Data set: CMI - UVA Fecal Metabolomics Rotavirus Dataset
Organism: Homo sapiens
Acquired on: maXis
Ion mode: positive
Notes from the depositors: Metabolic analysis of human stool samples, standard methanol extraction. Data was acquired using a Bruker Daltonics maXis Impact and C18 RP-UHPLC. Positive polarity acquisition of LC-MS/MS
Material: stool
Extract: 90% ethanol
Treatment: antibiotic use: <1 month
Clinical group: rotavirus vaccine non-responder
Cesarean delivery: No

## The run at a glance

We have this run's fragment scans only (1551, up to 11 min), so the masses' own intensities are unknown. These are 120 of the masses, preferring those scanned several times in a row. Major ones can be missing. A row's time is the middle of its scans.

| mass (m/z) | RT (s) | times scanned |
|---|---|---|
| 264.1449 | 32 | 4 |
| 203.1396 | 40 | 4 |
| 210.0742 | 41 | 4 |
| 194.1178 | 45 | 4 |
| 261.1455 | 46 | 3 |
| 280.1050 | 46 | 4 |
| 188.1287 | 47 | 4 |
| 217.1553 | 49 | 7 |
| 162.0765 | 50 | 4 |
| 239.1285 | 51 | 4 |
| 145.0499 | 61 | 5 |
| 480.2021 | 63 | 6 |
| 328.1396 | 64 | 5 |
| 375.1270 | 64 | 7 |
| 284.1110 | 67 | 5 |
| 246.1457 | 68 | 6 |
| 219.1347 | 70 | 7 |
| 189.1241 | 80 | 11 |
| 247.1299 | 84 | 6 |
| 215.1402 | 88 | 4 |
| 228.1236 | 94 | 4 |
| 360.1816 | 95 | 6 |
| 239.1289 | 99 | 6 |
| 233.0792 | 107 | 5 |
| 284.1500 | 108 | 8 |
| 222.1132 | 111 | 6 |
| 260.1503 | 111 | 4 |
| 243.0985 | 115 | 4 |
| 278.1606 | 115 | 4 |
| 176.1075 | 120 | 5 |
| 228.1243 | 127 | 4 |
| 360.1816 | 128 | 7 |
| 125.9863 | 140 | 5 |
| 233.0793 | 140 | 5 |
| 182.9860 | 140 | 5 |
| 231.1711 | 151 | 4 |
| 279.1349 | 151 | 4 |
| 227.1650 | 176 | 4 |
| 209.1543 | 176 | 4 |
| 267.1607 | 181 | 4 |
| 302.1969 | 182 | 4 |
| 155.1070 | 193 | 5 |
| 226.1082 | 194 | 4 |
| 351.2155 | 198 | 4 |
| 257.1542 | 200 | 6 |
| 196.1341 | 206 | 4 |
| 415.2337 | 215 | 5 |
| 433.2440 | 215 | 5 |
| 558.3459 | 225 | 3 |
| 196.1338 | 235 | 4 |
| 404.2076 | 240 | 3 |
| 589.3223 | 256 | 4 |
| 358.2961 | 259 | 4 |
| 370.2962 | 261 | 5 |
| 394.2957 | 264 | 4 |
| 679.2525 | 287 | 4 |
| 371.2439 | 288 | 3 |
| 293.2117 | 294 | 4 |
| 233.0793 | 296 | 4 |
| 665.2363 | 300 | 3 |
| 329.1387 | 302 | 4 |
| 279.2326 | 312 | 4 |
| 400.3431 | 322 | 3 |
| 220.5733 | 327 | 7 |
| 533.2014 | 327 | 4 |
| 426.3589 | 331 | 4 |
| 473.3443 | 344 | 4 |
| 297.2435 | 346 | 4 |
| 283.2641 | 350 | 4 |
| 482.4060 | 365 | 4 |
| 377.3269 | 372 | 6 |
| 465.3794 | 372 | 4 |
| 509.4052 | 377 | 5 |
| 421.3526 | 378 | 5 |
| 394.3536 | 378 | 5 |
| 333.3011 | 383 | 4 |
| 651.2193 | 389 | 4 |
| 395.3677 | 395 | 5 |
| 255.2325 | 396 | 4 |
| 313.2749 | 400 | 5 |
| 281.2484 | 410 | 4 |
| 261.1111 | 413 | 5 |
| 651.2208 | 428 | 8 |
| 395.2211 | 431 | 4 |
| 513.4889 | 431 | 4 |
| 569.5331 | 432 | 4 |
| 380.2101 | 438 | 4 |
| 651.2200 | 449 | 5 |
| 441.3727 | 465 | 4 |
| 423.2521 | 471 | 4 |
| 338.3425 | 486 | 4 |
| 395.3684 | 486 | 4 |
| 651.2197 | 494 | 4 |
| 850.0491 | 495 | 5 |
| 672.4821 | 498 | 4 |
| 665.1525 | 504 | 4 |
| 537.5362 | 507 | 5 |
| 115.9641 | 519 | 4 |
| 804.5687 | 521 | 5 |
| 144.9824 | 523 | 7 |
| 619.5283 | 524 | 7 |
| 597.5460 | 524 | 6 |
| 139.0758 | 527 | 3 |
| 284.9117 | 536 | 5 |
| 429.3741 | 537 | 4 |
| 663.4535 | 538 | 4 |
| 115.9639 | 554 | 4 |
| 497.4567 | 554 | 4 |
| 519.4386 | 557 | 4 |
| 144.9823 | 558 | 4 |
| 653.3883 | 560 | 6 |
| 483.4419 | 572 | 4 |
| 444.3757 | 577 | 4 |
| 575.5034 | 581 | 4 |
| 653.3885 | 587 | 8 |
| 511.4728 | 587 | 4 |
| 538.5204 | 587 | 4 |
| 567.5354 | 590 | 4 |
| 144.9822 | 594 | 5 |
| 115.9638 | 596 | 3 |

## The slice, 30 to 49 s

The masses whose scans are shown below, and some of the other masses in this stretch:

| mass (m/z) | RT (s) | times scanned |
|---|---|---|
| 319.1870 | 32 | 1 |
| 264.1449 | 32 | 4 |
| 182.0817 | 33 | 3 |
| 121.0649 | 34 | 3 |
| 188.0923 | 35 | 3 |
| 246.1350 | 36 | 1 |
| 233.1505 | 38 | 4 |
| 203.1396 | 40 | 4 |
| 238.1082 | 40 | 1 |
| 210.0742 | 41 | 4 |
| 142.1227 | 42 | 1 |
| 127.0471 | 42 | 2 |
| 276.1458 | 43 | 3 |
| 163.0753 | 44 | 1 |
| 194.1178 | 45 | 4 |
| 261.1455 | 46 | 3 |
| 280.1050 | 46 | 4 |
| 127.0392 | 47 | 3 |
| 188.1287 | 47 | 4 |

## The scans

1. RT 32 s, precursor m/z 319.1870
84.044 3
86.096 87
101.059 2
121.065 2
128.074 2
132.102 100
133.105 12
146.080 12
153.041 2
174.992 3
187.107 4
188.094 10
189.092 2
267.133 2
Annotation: Ion C14H27N2O6+, likely [M+H]+ of C14H26N2O6; structure open.
Annotated peaks:
  188.094 = C11H12N2O+•
  146.080 = C6H12NO3+
  132.102 = C6H14NO2+
  86.096 = C5H12N+

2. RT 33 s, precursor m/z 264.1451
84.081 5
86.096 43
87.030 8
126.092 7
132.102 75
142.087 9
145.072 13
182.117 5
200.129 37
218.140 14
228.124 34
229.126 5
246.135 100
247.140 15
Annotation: Ion C11H22NO6+, likely [M+H]+ of C11H21NO6; structure open. Class: Carboxylic acids and derivatives.
Annotated peaks:
  228.124 = C11H18NO4+ loss of 2 H2O
  200.129 = C10H18NO3+ loss of CH2O2 + H2O
  182.117 = C10H16NO2+
  142.087 = C7H12NO2+
  132.102 = C6H14NO2+
  126.092 = C7H12NO+
  86.096 = C5H12N+
  84.081 = C5H10N+
Possible structures for C11H21NO6 [M+H]+ (probability):
  0.08 CC(C)CC(NCC(=O)C(O)C(O)CO)C(=O)O
  0.03 CC(C)CC(NC1OC(CO)C(O)C1O)C(=O)O (in silico)
  0.03 CC(C)CC(NC(=O)CC(O)C(O)CO)C(=O)O (in silico)
  0.86 other

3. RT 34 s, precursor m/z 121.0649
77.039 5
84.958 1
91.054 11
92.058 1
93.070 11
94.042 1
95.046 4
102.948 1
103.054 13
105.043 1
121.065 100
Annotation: Composition C8H9O+; not identified further.
Annotated peaks:
  121.065 = precursor
  103.054 = C8H7+ loss of H2O
  93.070 = C7H9+ loss of CO
  91.054 = C7H7+ loss of CH2O
  77.039 = C6H5+ loss of C2H4O

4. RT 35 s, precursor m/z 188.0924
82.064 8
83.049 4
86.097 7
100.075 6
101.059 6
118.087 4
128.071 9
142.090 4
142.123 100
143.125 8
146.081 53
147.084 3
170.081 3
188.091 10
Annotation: Composition C8H14NO4+; not identified further. Much of the strong signal is not assigned to this ion.

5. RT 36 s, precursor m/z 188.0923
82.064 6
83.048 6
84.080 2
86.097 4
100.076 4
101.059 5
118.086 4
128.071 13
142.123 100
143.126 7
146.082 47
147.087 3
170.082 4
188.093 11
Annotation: Composition C8H14NO4+; not identified further. A better scan would help confirm this. Much of the strong signal is not assigned to this ion.

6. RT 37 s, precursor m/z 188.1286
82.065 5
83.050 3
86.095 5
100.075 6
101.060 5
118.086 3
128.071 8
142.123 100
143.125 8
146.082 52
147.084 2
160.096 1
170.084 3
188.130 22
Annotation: Ion C9H18NO3+, likely [M+H]+ of C9H17NO3; structure open. Class: Carboxylic acids and derivatives.
Annotated peaks:
  188.130 = precursor
  146.082 = C6H12NO3+ loss of C3H6
  142.123 = C8H16NO+ loss of CH2O2
  128.071 = C6H10NO2+ loss of C3H8O
  101.060 = C5H9O2+ loss of C4H9NO
  82.065 = C5H8N+

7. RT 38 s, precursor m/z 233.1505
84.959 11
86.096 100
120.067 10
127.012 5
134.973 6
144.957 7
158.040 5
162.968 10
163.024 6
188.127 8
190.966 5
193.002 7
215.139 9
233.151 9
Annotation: Ion C10H21N2O4+, likely [M+H]+ of C10H20N2O4; structure open. Class: Carboxylic acids and derivatives.
Annotated peaks:
  233.151 = precursor
  215.139 = C10H19N2O3+ loss of H2O
  188.127 = C9H18NO3+ loss of CH3NO
  86.096 = C5H12N+

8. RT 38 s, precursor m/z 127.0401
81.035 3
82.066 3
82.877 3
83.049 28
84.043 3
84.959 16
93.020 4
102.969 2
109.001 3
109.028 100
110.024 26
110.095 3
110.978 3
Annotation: Mass differences fit H2O to 109.028. By mass alone: 109.028 C6H5O2+.

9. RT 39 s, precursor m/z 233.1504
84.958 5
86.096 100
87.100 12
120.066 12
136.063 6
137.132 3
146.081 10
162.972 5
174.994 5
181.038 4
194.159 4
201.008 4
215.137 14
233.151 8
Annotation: Ion C10H21N2O4+, likely [M+H]+ of C10H20N2O4; structure open. Class: Carboxylic acids and derivatives.
Annotated peaks:
  233.151 = precursor
  146.081 = C6H12NO3+ loss of C4H9NO
  120.066 = C4H10NO3+
  86.096 = C5H12N+
Possible structures for C10H20N2O4 [M+H]+ (probability):
  0.11 Ile-Thr, CCC(C)C(N)C(=O)NC(C(=O)O)C(C)O
  0.04 CCC(C)C(N)C(=O)NC(CCO)C(=O)O (in silico)
  0.85 other

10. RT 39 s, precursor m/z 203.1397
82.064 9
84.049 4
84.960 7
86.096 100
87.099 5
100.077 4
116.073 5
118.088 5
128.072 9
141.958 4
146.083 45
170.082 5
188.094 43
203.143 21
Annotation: Ion C9H19N2O3+, likely [M+H]+ of C9H18N2O3; structure open. Class: Carboxylic acids and derivatives.
Annotated peaks:
  86.096 = C5H12N+

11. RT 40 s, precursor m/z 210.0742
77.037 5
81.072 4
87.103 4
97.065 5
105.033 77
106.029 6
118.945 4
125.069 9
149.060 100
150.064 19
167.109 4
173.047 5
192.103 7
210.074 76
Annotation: Composition C8H13NNaO4+; not identified further. This ion alone may not settle the call.

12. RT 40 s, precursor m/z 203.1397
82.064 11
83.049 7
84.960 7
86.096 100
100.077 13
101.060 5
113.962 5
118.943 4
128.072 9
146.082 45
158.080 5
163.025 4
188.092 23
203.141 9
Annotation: Best ion formula, uncertain: C9H19N2O3+. Class: Carboxylic acids and derivatives.
Annotated peaks:
  203.141 = precursor
  101.060 = C5H9O2+
  86.096 = C5H12N+
  83.049 = C5H7O+

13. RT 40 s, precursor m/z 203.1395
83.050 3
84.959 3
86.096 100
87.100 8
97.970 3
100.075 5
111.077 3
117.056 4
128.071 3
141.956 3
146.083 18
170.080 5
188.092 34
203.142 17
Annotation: Ion C9H19N2O3+, likely [M+H]+ of C9H18N2O3; structure open.
Annotated peaks:
  100.075 = C5H10NO+
  86.096 = C5H12N+
Possible structures for C9H18N2O3 [M+H]+ (probability):
  0.14 Leu-ala, CC(C)CC(N)C(=O)NC(C)C(=O)O
  0.04 Ala-Ile, CCC(C)C(NC(=O)C(C)N)C(=O)O
  0.82 other

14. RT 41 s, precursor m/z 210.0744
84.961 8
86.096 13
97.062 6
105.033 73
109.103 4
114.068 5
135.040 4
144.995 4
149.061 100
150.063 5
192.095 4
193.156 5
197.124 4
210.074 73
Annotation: Composition C8H13NNaO4+; not identified further. This ion alone may not settle the call.

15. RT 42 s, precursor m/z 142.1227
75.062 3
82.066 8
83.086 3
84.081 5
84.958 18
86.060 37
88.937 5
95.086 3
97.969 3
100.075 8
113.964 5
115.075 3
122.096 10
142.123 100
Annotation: Composition C8H16NO+; not identified further.
Annotated peaks:
  142.123 = precursor
  100.075 = C5H10NO+ loss of C3H6
  95.086 = C7H11+ loss of CH5NO
  86.060 = C4H8NO+ loss of C4H8
  84.081 = C5H10N+ loss of C3H6O
  83.086 = C6H11+ loss of C2H5NO
  82.066 = C5H8N+ loss of C3H8O

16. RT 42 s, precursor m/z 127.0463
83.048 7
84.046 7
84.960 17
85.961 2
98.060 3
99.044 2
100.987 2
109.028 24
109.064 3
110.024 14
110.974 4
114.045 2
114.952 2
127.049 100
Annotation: Unassigned.

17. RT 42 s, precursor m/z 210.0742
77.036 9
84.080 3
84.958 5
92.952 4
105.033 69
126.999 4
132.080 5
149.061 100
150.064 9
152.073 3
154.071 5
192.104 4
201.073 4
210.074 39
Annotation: Composition C8H13NNaO4+; not identified further. This ion alone may not settle the call.

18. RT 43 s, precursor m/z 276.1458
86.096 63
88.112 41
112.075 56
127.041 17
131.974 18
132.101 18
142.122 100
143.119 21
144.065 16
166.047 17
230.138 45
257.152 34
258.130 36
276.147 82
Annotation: By mass alone: 88.112 C5H14N+, 86.096 C5H12N+. Possible markers: 86.096 (leucine or isoleucine immonium).

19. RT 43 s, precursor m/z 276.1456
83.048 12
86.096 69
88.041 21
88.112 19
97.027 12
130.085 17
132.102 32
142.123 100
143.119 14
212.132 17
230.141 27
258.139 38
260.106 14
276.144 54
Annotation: Composition C12H22NO6+; not identified further. A better scan would help confirm this.
Annotated peaks:
  276.144 = precursor
  142.123 = C8H16NO+
  132.102 = C6H14NO2+
  97.027 = C5H5O2+
  88.112 = C5H14N+
  86.096 = C5H12N+
  83.048 = C5H7O+

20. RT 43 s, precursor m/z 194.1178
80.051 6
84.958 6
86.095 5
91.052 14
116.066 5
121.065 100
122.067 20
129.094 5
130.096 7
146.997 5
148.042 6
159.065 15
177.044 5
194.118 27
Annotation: Composition C11H16NO2+; not identified further.
Annotated peaks:
  194.118 = precursor
  121.065 = C8H9O+ loss of C3H7NO

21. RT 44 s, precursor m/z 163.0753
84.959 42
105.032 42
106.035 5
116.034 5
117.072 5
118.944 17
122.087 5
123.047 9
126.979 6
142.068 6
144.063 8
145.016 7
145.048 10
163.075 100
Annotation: Unassigned.

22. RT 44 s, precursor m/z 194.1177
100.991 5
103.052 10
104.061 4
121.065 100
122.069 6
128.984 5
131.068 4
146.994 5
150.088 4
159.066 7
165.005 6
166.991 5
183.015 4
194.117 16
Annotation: Composition C11H16NO2+; not identified further.
Annotated peaks:
  194.117 = precursor
  121.065 = C8H9O+ loss of C3H7NO

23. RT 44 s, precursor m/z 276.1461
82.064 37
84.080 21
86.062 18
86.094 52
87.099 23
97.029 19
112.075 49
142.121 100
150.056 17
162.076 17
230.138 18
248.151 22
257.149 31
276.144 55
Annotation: Best ion formula, uncertain: C12H22NO6+. A better scan would help confirm this.

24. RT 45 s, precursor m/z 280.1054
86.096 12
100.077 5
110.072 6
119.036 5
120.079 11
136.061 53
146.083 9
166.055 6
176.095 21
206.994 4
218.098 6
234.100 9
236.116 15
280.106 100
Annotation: Mass differences fit CO2 to 236.116, CH2O2 to 234.100. By mass alone: 86.096 C5H12N+. Possible markers: 86.096 (leucine or isoleucine immonium).

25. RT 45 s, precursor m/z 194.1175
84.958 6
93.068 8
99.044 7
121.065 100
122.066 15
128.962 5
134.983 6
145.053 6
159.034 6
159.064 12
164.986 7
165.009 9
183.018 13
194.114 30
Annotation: Composition C11H16NO2+; not identified further.
Annotated peaks:
  121.065 = C8H9O+ loss of C3H7NO
  99.044 = C5H7O2+ loss of C6H9N

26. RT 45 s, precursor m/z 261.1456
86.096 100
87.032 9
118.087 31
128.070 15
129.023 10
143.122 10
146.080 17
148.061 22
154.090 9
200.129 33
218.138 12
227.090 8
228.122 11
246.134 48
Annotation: Ion C11H21N2O5+, likely [M+H]+ of C11H20N2O5; structure open. Class: Carboxylic acids and derivatives. A better scan would help confirm this.
Annotated peaks:
  200.129 = C10H18NO3+ loss of CH3NO2
  148.061 = C5H10NO4+
  146.080 = C6H12NO3+
  118.087 = C5H12NO2+
  86.096 = C5H12N+

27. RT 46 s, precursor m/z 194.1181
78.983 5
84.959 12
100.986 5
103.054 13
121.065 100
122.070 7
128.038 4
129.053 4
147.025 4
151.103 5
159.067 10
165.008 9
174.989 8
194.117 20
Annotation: Composition C11H16NO2+; not identified further.
Annotated peaks:
  194.117 = precursor
  121.065 = C8H9O+ loss of C3H7NO
  103.054 = C8H7+ loss of C3H9NO2

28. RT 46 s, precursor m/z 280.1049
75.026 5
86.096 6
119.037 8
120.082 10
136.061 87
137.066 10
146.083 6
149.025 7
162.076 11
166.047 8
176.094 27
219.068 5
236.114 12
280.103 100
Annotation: [M+H]+ of C11H13N5O4; best candidate, uncertain: decoyinine, C=C1OC(CO)(n2cnc3c(N)ncnc32)C(O)C1O. Class: Imidazopyrimidines.
Annotated peaks:
  280.103 = precursor
  236.114 = C10H14N5O2+ loss of CO2
  176.094 = C8H10N5+
Possible structures for C11H13N5O4 [M+H]+ (probability):
  0.58 decoyinine, C=C1OC(CO)(n2cnc3c(N)ncnc32)C(O)C1O
  0.42 other

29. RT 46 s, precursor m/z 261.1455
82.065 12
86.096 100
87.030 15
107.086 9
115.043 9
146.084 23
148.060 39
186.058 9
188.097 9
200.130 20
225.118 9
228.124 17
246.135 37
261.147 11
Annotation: [M+H]+ of C11H20N2O5; a weak lead is Leu-Glu, CC(C)CC(N)C(=O)NC(CCC(=O)O)C(=O)O or something close to it. Class: Carboxylic acids and derivatives.
Annotated peaks:
  261.147 = precursor
  148.060 = C5H10NO4+
  146.084 = C9H10N2+•
  107.086 = C8H11+
  86.096 = C5H12N+
  82.065 = C5H8N+

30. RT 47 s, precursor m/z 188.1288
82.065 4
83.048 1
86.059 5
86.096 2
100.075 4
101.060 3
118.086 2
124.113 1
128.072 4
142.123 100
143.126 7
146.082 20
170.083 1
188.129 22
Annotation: Ion C9H18NO3+, likely [M+H]+ of C9H17NO3; structure open. Class: Carboxylic acids and derivatives.
Annotated peaks:
  188.129 = precursor
  146.082 = C6H12NO3+ loss of C3H6
  142.123 = C8H16NO+ loss of CH2O2
  100.075 = C5H10NO+ loss of C4H8O2
  86.059 = C4H8NO+
  82.065 = C5H8N+

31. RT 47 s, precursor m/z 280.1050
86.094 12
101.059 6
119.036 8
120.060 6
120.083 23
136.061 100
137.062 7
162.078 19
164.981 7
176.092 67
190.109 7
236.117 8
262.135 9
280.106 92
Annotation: Best ion formula, uncertain: C11H14N5O4+.
Annotated peaks:
  280.106 = precursor
  190.109 = C9H12N5+ loss of C2H2O4
  162.078 = C7H8N5+
  119.036 = C5H3N4+
  101.059 = C5H9O2+
Possible structures for C11H13N5O4 [M+H]+ (probability):
  0.26 decoyinine, C=C1OC(CO)(n2cnc3c(N)ncnc32)C(O)C1O
  0.74 other

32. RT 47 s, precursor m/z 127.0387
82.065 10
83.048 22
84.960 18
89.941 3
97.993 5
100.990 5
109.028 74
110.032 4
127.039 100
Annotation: Best ion formula, uncertain: C6H7O3+. A better scan would help confirm this.
Annotated peaks:
  127.039 = precursor
  109.028 = C6H5O2+ loss of H2O
  83.048 = C5H7O+ loss of CO2

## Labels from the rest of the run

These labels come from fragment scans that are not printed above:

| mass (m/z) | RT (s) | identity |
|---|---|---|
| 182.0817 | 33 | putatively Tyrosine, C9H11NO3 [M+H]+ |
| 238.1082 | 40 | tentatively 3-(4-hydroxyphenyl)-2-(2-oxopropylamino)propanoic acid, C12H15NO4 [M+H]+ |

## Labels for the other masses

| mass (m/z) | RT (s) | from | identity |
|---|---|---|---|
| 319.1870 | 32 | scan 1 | probably C14H26N2O6 [M+H]+ |
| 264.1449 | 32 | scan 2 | probably C11H21NO6 [M+H]+ |
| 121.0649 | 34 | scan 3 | C8H9O+ |
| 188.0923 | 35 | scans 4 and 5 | probably C8H14NO4+ (the spectrum may be mixed) |
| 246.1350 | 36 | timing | probably [M+H-H2O]+ of the molecule that gives 264.1449 (C11H21NO6) |
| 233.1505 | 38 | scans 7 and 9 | probably C10H20N2O4 [M+H]+ |
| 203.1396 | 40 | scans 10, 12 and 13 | probably C9H18N2O3 [M+H]+ |
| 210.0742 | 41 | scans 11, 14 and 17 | probably C8H13NNaO4+ |
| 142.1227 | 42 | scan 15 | C8H16NO+ |
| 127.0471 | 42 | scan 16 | no label |
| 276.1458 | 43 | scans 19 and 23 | probably C12H22NO6+ |
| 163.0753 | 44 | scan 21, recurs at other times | no label (perhaps background, or a peak's tail) |
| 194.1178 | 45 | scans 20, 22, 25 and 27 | C11H16NO2+ |
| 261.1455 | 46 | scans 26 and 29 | tentatively Leu-Glu or an isomer, C11H20N2O5 [M+H]+ |
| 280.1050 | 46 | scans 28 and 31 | tentatively decoyinine, C11H13N5O4 [M+H]+ |
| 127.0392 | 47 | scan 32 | tentatively C6H7O3+ |
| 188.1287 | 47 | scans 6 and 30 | probably C9H17NO3 [M+H]+ |

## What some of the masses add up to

- At 32 s, 2 masses probably come from one molecule, C11H21NO6: 264.1449 [M+H]+ and 246.1350 [M+H-H2O]+.